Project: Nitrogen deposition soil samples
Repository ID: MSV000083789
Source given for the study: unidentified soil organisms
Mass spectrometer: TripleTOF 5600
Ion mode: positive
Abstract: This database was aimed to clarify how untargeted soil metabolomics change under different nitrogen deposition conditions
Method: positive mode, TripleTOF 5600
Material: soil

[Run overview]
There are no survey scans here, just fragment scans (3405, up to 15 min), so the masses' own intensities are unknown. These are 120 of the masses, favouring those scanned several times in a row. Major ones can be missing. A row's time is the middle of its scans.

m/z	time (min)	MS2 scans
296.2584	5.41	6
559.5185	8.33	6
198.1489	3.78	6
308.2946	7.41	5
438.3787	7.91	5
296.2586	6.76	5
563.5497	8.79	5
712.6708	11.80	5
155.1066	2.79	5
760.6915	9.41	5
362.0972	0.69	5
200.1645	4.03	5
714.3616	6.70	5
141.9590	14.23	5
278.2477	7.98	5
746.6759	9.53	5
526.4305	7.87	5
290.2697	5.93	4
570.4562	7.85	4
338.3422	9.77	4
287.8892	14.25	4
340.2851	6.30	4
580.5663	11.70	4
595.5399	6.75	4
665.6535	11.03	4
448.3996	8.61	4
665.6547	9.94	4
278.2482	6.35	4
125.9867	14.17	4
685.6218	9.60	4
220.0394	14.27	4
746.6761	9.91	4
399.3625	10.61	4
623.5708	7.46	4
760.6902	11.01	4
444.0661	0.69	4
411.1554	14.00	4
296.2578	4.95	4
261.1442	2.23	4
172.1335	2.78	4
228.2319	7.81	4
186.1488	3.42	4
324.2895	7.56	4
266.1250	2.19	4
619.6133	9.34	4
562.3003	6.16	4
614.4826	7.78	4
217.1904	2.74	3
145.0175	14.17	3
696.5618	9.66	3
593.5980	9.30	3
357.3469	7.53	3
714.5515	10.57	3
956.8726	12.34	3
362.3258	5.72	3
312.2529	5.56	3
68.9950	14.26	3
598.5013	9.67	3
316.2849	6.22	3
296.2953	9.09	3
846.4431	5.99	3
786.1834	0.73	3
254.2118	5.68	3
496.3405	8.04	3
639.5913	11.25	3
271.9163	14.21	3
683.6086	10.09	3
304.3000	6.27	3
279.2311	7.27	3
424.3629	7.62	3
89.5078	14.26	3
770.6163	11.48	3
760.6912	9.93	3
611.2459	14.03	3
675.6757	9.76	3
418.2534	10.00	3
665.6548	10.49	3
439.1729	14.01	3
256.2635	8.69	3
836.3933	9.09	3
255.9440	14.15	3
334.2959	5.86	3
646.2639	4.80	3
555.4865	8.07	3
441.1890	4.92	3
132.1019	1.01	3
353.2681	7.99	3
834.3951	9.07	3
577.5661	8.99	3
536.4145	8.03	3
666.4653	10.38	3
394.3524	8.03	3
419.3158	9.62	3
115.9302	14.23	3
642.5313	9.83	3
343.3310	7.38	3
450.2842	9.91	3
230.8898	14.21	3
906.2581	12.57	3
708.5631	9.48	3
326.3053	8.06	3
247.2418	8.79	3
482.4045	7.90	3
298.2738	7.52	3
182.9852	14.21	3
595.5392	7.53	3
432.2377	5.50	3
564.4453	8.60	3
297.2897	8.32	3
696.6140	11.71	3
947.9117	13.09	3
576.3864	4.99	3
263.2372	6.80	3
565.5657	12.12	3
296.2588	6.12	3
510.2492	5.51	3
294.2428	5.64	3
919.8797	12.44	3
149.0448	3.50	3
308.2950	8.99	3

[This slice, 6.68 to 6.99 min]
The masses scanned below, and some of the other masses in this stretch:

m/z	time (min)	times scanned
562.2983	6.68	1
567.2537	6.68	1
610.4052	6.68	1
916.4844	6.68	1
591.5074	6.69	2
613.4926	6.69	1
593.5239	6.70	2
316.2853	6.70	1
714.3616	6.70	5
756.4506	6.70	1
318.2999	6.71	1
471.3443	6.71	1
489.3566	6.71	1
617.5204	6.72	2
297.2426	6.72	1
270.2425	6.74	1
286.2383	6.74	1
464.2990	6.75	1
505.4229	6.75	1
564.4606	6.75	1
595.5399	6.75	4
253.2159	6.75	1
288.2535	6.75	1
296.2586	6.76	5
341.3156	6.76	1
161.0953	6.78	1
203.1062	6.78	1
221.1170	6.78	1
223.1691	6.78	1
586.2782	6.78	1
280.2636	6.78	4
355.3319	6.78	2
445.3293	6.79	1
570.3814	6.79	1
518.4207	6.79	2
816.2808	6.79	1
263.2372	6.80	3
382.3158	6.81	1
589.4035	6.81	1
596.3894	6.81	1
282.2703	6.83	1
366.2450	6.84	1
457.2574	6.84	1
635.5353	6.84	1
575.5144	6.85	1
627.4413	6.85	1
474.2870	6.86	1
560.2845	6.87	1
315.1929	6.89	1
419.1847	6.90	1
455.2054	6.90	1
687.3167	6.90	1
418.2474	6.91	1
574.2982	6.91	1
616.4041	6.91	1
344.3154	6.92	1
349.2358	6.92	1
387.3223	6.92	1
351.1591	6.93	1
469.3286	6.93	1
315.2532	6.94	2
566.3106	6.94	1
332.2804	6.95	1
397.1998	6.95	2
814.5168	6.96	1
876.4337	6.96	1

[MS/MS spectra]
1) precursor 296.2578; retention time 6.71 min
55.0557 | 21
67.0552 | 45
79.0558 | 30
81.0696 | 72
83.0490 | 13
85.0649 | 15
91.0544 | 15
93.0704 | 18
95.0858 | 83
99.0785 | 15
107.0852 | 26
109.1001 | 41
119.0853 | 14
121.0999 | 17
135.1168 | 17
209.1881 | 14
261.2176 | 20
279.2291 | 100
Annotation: Composition C18H34NO2+; not identified further.
Peaks:
55.0557: C4H7+
67.0552: C5H7+
81.0696: C6H9+
83.0490: C5H7O+
85.0649: C5H9O+
91.0544: C7H7+
93.0704: C7H9+
95.0858: C7H11+
107.0852: C8H11+
109.1001: C8H13+
119.0853: C9H11+
121.0999: C9H13+
135.1168: C10H15+
209.1881: C14H25O+
279.2291: C18H31O2+

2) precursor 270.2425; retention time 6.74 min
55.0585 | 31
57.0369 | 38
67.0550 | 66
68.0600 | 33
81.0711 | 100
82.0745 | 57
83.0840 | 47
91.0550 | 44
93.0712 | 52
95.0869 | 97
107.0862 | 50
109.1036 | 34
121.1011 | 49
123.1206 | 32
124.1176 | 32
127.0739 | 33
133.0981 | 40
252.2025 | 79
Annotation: Best ion formula, uncertain: C16H32NO2+.
Peaks:
67.0550: C5H7+
81.0711: C6H9+
83.0840: C6H11+
91.0550: C7H7+
93.0712: C7H9+
95.0869: C7H11+
107.0862: C8H11+
121.1011: C9H13+
127.0739: C7H11O2+

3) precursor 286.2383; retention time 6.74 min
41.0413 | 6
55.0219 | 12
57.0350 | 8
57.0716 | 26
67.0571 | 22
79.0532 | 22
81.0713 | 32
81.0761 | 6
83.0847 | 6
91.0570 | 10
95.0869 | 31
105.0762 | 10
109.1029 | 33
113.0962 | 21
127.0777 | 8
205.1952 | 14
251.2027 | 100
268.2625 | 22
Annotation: Best ion formula, uncertain: C16H32NO3+.
Peaks:
79.0532: C6H7+
81.0713: C6H9+
83.0847: C6H11+
95.0869: C7H11+
113.0962: C7H13O+
205.1952: C15H25+
251.2027: C16H27O2+

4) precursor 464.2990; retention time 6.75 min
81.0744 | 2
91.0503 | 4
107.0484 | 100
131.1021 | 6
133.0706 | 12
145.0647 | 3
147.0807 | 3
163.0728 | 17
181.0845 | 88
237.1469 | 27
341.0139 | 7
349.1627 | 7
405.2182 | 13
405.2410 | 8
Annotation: Composition C26H42NO6+; not identified further.
Peaks:
107.0484: C7H7O+
181.0845: C10H13O3+
237.1469: C14H21O3+
349.1627: C19H25O6+

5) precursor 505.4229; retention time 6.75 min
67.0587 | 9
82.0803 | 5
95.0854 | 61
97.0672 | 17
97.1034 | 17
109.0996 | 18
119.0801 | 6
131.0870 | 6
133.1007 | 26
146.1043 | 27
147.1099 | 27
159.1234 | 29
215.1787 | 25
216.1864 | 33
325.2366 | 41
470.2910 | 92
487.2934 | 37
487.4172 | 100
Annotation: Fragments with one fitting formula: 119.0801 C4H11N2O2+, 95.0854 C7H11+.

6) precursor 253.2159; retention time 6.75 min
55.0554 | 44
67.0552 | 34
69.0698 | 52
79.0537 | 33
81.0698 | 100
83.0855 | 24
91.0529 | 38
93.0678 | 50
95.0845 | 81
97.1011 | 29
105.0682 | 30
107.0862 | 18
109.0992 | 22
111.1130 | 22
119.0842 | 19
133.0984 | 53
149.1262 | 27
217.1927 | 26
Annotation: Composition C16H29O2+; not identified further.
Peaks:
55.0554: C4H7+
67.0552: C5H7+
69.0698: C5H9+
79.0537: C6H7+
81.0698: C6H9+
83.0855: C6H11+
91.0529: C7H7+
95.0845: C7H11+
97.1011: C7H13+
107.0862: C8H11+
119.0842: C9H11+

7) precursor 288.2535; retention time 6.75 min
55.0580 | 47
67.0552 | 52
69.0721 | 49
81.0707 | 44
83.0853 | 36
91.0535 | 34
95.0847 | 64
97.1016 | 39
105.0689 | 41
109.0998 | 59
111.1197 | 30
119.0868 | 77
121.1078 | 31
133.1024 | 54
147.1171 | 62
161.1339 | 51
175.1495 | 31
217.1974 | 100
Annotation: Composition C16H34NO3+; not identified further.
Peaks:
67.0552: C5H7+
81.0707: C6H9+
83.0853: C6H11+
91.0535: C7H7+
95.0847: C7H11+
97.1016: C7H13+
105.0689: C8H9+
109.0998: C8H13+
119.0868: C9H11+
133.1024: C10H13+
147.1171: C11H15+
175.1495: C13H19+

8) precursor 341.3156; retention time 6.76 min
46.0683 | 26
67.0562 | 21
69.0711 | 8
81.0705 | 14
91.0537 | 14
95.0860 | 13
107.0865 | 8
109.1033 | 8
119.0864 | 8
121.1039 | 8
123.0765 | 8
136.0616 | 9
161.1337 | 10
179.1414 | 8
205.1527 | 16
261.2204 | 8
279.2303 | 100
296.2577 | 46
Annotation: Best ion formula, uncertain: C20H41N2O2+. This scan alone may not settle the call. Some main peaks are unassigned, so the spectrum may be mixed.

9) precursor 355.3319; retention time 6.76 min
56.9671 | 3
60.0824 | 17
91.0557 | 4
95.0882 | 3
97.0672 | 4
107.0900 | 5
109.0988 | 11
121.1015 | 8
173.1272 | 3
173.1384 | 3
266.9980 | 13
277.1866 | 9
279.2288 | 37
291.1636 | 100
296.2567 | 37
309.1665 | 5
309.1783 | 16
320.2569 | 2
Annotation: Best ion formula, uncertain: C21H43N2O2+. This scan alone may not settle the call. Some main peaks are unassigned, so the spectrum may be mixed.

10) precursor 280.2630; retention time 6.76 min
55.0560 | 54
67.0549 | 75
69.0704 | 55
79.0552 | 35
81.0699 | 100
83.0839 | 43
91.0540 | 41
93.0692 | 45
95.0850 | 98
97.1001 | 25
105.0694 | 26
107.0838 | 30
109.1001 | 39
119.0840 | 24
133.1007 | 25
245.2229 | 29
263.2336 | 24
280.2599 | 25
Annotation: Best ion formula, uncertain: C18H34NO+.
Peaks:
67.0549: C5H7+
69.0704: C5H9+
79.0552: C6H7+
81.0699: C6H9+
91.0540: C7H7+
93.0692: C7H9+
95.0850: C7H11+
97.1001: C7H13+
105.0694: C8H9+
109.1001: C8H13+
119.0840: C9H11+
133.1007: C10H13+

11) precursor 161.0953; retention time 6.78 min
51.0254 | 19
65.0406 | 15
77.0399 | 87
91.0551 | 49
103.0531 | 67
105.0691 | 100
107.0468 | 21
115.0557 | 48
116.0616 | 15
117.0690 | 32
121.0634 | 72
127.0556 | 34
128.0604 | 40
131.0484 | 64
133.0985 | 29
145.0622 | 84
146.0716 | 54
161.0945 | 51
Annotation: Composition C11H13O+; not identified further.
Peaks:
77.0399: C6H5+
91.0551: C7H7+
103.0531: C8H7+
105.0691: C8H9+
117.0690: C9H9+
121.0634: C8H9O+
127.0556: C10H7+
131.0484: C9H7O+
161.0945: C11H13O+ precursor

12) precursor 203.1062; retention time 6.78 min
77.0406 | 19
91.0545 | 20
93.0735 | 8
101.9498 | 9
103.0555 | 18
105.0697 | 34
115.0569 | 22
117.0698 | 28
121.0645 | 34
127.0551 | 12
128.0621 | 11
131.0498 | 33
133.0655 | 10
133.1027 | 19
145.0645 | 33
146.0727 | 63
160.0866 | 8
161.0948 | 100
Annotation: Composition C13H15O2+; not identified further.
Peaks:
91.0545: C7H7+
103.0555: C8H7+
105.0697: C8H9+
117.0698: C9H9+
121.0645: C8H9O+
127.0551: C10H7+
131.0498: C9H7O+
133.0655: C9H9O+
145.0645: C10H9O+
161.0948: C11H13O+

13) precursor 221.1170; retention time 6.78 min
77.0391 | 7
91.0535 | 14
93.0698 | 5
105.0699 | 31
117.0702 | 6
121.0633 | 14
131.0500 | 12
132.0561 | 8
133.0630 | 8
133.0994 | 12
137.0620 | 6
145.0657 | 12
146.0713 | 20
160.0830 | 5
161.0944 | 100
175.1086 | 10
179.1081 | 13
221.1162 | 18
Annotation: Composition C13H17O3+; not identified further.

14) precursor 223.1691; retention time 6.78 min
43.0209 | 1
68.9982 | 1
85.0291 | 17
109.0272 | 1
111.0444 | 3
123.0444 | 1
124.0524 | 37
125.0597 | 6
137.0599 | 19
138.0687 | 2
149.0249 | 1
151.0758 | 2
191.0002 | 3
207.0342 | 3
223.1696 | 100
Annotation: C14H23O2+; most likely C14H22O2 as [M+H]+. No structure assigned.
Peaks:
85.0291: C4H5O2+
111.0444: C6H7O2+
125.0597: C7H9O2+
137.0599: C8H9O2+
151.0758: C9H11O2+
223.1696: C14H23O2+ precursor

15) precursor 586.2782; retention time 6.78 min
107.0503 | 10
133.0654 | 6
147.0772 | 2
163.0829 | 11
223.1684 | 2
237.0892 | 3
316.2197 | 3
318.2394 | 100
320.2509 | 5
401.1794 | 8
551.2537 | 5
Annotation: Best ion formula, uncertain: C35H40NO7+. This scan alone may not settle the call.

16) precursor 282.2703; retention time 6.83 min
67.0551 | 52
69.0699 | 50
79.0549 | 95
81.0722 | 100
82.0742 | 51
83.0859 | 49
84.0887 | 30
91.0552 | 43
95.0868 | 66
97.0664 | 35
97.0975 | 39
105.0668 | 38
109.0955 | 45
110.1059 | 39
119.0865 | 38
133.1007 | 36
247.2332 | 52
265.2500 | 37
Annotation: Best ion formula, uncertain: C18H34NO+. What was isolated is the M+2 isotope of that ion.

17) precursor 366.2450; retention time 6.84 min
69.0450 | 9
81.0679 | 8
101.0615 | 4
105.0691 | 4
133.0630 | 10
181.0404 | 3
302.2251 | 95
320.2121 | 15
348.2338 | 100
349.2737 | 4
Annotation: Tentatively Florbenazine, COc1cc2c(cc1OCCCF)CCN1CC(CC(C)C)C(O)CC21 (C21H32FNO3, [M+H]+).
Candidates for C21H32FNO3 [M+H]+, with the chance of each:
0.53 Florbenazine, COc1cc2c(cc1OCCCF)CCN1CC(CC(C)C)C(O)CC21
0.47 not listed
Peaks:
105.0691: C8H9+
348.2338: C21H31FNO2+

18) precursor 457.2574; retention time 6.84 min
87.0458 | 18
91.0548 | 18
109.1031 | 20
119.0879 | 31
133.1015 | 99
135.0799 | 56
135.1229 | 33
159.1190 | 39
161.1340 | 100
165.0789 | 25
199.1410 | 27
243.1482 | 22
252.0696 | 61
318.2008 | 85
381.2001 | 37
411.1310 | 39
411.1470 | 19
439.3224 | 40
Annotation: Fragments with one fitting formula: 133.1015 C10H13+, 91.0548 C7H7+.

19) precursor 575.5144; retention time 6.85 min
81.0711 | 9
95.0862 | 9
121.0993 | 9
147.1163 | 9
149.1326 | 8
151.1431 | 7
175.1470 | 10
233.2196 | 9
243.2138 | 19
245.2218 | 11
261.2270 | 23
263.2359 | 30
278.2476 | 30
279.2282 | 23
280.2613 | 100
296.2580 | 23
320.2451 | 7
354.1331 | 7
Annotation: Fragments with one fitting formula: 149.1326 C11H17+, 95.0862 C7H11+, 81.0711 C6H9+.

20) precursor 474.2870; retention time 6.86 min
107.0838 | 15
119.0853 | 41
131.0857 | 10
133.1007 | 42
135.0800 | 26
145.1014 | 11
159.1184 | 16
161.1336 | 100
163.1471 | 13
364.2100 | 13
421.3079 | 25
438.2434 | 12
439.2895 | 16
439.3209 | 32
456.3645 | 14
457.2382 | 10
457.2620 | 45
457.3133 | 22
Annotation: Best ion formula, uncertain: C27H40NO6+.
Peaks:
119.0853: C9H11+
131.0857: C10H11+
133.1007: C10H13+
135.0800: C9H11O+
145.1014: C11H13+
161.1336: C12H17+
163.1471: C12H19+
364.2100: C20H30NO5+
457.2620: C27H37O6+

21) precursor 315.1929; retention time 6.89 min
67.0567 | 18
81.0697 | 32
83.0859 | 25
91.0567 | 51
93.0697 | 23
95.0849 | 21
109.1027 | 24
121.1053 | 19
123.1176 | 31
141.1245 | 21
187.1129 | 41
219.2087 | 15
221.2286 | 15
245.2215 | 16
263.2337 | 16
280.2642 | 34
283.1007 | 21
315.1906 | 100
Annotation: Composition C18H28NaO3+; not identified further. Another ion of the same compound would help confirm this.

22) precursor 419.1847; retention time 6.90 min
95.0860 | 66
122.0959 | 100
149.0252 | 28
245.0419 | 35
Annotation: Composition C24H28NaO5+; not identified further. Another ion of the same compound would help confirm this.

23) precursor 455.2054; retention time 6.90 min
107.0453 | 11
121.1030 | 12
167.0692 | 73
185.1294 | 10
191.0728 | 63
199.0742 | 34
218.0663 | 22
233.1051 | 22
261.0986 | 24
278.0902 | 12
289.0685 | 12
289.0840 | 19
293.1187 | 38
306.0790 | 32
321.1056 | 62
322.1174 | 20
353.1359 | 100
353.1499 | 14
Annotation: Best ion formula, uncertain: C26H31O7+. This scan alone may not settle the call.
Peaks:
167.0692: C9H11O3+
199.0742: C13H11O2+
261.0986: C11H17O7+
289.0685: C15H13O6+
293.1187: C19H17O3+
353.1359: C21H21O5+

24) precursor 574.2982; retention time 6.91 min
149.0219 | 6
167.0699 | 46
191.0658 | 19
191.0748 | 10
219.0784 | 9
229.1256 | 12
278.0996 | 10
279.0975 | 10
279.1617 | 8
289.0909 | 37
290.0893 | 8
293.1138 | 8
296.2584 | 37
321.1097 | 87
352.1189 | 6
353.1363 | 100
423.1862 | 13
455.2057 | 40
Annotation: Composition C31H44NO9+; not identified further. Likely class: 2-arylbenzofuran flavonoids.
Peaks:
149.0219: C8H5O3+
167.0699: C9H11O3+
219.0784: C16H11O+
289.0909: C12H17O8+
290.0893: C11H16NO8+
296.2584: C18H34NO2+
353.1363: C21H21O5+
455.2057: C26H31O7+

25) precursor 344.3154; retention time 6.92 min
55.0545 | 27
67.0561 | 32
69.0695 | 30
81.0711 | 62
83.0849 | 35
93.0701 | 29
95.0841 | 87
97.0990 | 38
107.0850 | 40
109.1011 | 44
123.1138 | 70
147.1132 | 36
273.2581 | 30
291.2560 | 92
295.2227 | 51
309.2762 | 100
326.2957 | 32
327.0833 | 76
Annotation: Composition C20H42NO3+; not identified further.

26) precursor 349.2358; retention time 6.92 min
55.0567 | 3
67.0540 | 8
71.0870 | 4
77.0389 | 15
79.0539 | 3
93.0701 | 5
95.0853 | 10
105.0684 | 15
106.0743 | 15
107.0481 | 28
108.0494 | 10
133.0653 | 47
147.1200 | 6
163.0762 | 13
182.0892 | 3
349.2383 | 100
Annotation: Fragments with one fitting formula: 93.0701 C7H9+, 77.0389 C6H5+, 71.0870 C5H11+.

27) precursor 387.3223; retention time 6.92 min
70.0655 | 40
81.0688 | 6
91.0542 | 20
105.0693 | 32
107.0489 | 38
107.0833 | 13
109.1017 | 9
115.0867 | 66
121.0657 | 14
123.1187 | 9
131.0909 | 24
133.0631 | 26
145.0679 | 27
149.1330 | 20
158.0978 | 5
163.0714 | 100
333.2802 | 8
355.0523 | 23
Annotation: Fragments with one fitting formula: 149.1330 C11H17+, 115.0867 C5H11N2O+, 109.1017 C8H13+, 91.0542 C7H7+, 70.0655 C4H8N+. Tentative formulas, best first: C21H43N2O4+ 0.26.

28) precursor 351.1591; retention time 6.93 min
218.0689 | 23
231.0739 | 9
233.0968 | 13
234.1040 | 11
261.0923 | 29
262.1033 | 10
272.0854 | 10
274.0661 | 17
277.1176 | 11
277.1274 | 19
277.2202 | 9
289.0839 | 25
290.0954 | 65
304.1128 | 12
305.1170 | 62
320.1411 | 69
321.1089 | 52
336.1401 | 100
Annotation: Precursor loses C2H6O to 305.1170.

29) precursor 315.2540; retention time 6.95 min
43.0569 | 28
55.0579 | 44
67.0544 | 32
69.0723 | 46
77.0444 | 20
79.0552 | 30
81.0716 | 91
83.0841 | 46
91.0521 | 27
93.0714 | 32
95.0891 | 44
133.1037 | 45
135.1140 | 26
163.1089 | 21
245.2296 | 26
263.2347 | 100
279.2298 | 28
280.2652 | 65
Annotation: Composition C18H35O4+; not identified further. Some main peaks are unassigned, so the spectrum may be mixed.

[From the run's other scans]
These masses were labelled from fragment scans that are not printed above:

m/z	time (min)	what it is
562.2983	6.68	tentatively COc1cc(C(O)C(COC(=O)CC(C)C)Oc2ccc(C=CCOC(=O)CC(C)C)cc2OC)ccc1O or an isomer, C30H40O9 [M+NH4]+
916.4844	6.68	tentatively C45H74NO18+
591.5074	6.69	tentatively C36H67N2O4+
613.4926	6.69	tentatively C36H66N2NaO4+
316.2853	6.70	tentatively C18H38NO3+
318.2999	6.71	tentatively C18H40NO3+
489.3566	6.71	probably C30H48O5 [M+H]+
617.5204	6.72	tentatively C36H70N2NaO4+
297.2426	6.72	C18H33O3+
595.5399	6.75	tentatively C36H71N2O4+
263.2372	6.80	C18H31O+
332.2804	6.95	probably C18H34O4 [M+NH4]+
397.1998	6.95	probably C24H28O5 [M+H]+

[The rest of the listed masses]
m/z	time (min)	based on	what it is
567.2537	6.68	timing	probably [M+Na]+ of the molecule that gives 562.2983 (C30H40O9)
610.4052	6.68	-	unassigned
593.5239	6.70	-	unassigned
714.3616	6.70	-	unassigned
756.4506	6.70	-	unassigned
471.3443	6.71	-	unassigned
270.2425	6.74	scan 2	tentatively C16H32NO2+
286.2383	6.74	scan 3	tentatively C16H32NO3+
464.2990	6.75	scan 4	C26H42NO6+
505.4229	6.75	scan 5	unassigned
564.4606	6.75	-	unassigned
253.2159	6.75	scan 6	C16H29O2+
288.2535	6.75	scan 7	C16H34NO3+
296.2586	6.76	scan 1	C18H34NO2+
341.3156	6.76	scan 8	tentatively C20H41N2O2+ (the spectrum may be mixed)
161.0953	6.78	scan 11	C11H13O+
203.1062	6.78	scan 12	C13H15O2+
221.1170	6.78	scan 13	probably C13H17O3+
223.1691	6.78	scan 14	probably C14H22O2 [M+H]+
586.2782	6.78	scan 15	tentatively C35H40NO7+
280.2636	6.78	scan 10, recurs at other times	tentatively C18H34NO+ (perhaps background, or a peak's tail)
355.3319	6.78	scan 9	tentatively C21H43N2O2+ (the spectrum may be mixed)
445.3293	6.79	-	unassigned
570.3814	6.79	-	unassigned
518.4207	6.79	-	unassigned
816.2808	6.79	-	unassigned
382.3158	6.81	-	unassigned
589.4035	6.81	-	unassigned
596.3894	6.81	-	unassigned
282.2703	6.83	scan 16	perhaps an isotope peak of C18H34NO+
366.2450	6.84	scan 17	tentatively Florbenazine, C21H32FNO3 [M+H]+
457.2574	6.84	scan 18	unassigned
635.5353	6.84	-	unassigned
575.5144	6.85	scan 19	unassigned
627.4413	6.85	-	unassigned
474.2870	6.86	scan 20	tentatively C27H40NO6+
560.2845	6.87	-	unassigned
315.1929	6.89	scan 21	probably C18H28NaO3+
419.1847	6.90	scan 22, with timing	probably [M+Na]+ of the molecule that gives 397.1998 (C24H28O5)
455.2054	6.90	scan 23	tentatively C26H31O7+
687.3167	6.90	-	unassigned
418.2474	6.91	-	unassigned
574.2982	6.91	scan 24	C31H44NO9+
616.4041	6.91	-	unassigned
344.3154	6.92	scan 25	probably C20H42NO3+
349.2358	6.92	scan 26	unassigned
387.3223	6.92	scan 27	unassigned
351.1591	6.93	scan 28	unassigned
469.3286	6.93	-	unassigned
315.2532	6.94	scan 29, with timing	probably [M+H]+ of the molecule that gives 332.2804 (C18H34O4)
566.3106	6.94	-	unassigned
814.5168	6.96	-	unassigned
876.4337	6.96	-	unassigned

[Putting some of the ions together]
- At 6.68 min, 2 masses probably come from one molecule, tentatively COc1cc(C(O)C(COC(=O)CC(C)C)Oc2ccc(C=CCOC(=O)CC(C)C)cc2OC)ccc1O or an isomer (C30H40O9): 562.2983 [M+NH4]+ and 567.2537 [M+Na]+.
- At 6.95 min, 2 masses probably come from one molecule, C18H34O4: 332.2804 [M+NH4]+ and 315.2532 [M+H]+.
- At 6.95 min, 2 masses probably come from one molecule, C24H28O5: 397.1998 [M+H]+ and 419.1847 [M+Na]+.